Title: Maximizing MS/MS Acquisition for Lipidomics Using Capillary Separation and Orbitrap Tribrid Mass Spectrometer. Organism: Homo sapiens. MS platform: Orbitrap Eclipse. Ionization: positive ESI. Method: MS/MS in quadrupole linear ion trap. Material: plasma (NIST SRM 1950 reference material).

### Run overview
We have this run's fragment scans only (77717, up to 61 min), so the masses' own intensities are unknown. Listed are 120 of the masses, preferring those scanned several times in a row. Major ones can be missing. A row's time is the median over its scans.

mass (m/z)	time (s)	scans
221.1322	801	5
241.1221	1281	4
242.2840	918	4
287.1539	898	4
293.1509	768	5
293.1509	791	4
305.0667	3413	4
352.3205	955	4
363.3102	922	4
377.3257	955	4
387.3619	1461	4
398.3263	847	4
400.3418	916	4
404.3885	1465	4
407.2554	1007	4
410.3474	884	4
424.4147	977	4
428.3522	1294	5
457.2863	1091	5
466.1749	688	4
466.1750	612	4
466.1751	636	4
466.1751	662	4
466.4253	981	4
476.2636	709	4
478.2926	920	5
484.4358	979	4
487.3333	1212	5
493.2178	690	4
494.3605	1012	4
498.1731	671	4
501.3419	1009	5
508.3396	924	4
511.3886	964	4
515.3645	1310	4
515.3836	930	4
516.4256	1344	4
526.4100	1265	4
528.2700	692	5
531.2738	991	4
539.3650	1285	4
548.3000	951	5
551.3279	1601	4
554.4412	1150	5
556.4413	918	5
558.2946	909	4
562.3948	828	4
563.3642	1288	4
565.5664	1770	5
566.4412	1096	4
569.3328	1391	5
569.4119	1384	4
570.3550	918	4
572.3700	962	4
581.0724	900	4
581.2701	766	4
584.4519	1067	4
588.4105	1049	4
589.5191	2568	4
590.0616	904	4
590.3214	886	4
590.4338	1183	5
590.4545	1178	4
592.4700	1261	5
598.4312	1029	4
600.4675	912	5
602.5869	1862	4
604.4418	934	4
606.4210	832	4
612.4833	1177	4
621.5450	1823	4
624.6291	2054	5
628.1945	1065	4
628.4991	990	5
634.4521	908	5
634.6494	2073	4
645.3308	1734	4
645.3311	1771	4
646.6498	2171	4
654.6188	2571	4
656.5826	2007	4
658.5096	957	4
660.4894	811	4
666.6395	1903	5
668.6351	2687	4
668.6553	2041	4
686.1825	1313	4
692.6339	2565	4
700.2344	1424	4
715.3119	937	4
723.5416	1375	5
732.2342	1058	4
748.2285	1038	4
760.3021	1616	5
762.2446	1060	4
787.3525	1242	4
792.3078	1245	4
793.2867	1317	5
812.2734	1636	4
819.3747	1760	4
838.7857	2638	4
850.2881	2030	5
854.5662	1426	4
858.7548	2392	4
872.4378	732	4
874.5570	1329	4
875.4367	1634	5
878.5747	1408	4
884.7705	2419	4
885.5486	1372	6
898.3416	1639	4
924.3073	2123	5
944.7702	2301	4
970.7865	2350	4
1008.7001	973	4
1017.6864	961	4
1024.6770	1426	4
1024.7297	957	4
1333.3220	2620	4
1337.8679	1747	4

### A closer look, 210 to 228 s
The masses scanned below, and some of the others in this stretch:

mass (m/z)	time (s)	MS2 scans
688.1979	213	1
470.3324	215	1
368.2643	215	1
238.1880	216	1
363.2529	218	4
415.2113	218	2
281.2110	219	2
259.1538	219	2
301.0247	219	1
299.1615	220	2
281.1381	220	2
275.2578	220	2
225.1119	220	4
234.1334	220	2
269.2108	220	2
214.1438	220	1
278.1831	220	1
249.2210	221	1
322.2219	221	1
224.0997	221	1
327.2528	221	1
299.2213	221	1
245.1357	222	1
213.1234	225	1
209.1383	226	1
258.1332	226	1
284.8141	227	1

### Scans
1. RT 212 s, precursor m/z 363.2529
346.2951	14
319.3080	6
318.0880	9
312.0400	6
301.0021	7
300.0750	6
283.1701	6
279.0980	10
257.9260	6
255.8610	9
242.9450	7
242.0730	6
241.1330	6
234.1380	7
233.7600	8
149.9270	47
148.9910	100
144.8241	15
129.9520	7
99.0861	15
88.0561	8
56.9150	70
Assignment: Tentative composition C22H35O4+. Some main peaks are unassigned, so the spectrum may be mixed.

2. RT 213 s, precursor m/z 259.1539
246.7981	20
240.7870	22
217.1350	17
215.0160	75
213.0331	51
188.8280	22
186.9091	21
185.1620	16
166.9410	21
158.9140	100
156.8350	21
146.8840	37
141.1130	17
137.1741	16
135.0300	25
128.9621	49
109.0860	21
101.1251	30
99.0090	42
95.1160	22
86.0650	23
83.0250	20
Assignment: No formula scored well. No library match.

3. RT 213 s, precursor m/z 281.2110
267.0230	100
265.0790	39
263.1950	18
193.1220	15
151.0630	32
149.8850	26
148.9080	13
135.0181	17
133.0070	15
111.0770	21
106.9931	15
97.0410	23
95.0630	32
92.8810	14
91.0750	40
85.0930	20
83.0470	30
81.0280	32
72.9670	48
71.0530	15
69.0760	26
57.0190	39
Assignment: Tentative composition C17H29O3+. Some main peaks are unassigned, so the spectrum may be mixed.

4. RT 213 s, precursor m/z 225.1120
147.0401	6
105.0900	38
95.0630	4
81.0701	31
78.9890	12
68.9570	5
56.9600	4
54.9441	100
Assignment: Tentative composition C12H17O4+.

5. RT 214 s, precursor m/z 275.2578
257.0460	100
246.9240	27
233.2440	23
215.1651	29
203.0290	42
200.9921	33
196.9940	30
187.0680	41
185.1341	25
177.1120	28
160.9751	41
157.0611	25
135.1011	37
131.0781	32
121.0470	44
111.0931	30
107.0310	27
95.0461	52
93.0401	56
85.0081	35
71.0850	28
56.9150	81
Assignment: No formula scored well. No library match.

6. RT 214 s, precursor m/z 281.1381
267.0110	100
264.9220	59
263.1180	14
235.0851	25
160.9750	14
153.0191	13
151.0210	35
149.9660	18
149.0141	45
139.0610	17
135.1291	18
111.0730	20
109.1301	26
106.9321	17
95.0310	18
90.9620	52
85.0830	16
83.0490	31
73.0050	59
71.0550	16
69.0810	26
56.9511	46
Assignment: No formula scored well. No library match.

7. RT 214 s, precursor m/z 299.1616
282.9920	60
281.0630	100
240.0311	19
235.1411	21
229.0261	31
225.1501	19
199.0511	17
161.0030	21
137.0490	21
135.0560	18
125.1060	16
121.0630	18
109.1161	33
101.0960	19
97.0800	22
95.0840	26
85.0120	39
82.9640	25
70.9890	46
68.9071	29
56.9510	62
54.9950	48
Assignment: No formula scored well. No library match.

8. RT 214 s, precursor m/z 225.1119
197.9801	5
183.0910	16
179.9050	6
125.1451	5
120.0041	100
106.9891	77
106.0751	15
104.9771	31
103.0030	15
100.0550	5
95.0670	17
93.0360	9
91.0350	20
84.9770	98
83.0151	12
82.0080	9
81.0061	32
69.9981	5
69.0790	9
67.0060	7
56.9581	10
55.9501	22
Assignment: Composition C12H17O4+; not identified further. This scan alone may not settle the call. Some main peaks are unassigned, so the spectrum may be mixed.

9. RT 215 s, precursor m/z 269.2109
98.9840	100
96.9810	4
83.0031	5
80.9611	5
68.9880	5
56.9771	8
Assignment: Composition C16H29O3+; not identified further. This scan alone may not settle the call. Some main peaks are unassigned, so the spectrum may be mixed.

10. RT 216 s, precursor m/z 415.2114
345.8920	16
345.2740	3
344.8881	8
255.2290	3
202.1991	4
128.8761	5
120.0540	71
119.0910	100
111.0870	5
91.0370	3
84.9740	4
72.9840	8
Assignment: Composition C24H31O6+; not identified further. This scan alone may not settle the call.

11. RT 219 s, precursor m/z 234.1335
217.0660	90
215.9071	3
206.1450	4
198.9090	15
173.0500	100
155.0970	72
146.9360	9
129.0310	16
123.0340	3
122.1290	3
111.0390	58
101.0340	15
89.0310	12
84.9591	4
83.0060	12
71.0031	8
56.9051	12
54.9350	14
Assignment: Tentative composition C10H20NO5+. This scan alone may not settle the call. Some main peaks are unassigned, so the spectrum may be mixed.

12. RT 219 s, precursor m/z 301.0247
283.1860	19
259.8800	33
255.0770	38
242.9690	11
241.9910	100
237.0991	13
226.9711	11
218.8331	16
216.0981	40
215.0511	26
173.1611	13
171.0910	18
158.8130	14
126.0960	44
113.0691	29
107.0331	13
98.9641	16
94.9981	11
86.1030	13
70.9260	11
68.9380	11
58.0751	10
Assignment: No formula scored well. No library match.

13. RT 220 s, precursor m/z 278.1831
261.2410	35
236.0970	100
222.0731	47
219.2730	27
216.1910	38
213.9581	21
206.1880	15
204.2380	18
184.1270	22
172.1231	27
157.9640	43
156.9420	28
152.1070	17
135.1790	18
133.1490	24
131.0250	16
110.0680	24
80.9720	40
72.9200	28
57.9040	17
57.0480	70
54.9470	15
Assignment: No formula scored well. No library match.

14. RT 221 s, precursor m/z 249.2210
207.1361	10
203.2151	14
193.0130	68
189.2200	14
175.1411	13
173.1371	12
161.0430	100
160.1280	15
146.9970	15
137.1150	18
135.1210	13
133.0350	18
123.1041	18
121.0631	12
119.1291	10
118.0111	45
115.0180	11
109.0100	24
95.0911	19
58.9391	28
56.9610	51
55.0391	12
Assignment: Mass differences fit CH2O2 to 203.2151. No formula scored well. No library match.

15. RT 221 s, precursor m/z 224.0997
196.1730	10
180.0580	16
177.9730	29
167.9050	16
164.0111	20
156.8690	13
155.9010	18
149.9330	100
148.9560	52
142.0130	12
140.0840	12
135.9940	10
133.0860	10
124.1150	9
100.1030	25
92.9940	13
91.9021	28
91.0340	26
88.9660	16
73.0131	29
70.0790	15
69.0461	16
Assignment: No formula scored well. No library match.

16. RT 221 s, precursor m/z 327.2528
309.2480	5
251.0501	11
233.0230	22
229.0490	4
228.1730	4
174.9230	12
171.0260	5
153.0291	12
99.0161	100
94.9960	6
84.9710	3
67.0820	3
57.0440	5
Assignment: No formula scored well. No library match.

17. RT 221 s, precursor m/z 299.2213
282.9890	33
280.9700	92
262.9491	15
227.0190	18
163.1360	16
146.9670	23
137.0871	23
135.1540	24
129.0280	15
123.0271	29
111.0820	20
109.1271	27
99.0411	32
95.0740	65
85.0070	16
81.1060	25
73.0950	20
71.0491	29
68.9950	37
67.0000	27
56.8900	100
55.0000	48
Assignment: No formula scored well. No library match.

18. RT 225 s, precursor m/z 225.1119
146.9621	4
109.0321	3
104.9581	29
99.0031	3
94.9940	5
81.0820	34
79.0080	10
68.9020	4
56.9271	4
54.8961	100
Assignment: Composition C12H17O4+; not identified further. This scan alone may not settle the call. Some main peaks are unassigned, so the spectrum may be mixed.

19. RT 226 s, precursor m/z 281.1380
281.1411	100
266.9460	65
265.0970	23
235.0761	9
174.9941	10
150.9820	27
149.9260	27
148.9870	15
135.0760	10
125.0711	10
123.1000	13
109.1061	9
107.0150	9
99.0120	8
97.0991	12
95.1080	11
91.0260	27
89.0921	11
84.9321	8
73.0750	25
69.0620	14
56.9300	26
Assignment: No formula scored well. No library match.

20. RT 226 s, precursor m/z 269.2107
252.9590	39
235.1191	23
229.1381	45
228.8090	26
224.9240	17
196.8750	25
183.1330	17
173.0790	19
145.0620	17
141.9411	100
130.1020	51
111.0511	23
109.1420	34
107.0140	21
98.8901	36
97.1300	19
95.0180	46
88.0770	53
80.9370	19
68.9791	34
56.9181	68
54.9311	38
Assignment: Tentative composition C16H29O3+. This scan alone may not settle the call. Some main peaks are unassigned, so the spectrum may be mixed.

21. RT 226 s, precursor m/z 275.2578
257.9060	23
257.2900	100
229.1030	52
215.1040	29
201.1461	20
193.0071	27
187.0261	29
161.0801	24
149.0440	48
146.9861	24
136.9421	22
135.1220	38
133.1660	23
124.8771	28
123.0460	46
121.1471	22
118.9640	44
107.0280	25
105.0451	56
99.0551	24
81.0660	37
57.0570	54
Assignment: No formula scored well. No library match.

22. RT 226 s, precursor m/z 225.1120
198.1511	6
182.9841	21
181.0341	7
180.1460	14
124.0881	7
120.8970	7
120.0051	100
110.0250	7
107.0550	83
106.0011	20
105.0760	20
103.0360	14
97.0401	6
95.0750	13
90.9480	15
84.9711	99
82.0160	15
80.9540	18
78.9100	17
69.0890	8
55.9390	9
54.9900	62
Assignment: Composition C12H17O4+; not identified further. This scan alone may not settle the call. Some main peaks are unassigned, so the spectrum may be mixed.

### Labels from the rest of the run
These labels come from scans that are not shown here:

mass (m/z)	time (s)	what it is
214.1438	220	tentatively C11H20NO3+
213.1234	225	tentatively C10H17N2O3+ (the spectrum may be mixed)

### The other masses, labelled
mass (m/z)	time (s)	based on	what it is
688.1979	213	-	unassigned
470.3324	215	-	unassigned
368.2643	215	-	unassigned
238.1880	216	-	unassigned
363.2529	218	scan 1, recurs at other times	tentatively C22H35O4+ (the spectrum may be mixed) (perhaps background, or a peak's tail)
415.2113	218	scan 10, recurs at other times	probably C24H31O6+ (perhaps background, or a peak's tail)
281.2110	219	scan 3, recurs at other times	tentatively C17H29O3+ (the spectrum may be mixed) (perhaps background, or a peak's tail)
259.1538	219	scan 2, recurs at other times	unassigned (perhaps background, or a peak's tail)
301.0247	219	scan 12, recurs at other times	unassigned (perhaps background, or a peak's tail)
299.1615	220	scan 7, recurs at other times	unassigned (perhaps background, or a peak's tail)
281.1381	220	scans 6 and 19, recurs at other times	unassigned (perhaps background, or a peak's tail)
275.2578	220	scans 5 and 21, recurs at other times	unassigned (perhaps background, or a peak's tail)
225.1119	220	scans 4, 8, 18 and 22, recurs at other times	tentatively C12H17O4+ (perhaps background, or a peak's tail)
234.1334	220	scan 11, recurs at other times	tentatively C10H20NO5+ (the spectrum may be mixed) (perhaps background, or a peak's tail)
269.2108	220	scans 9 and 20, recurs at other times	probably C16H29O3+ (the spectrum may be mixed) (perhaps background, or a peak's tail)
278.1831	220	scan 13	unassigned
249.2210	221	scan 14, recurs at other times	unassigned (perhaps background, or a peak's tail)
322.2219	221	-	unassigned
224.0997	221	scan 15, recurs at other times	unassigned (perhaps background, or a peak's tail)
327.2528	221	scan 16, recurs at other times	unassigned (perhaps background, or a peak's tail)
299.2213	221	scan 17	unassigned
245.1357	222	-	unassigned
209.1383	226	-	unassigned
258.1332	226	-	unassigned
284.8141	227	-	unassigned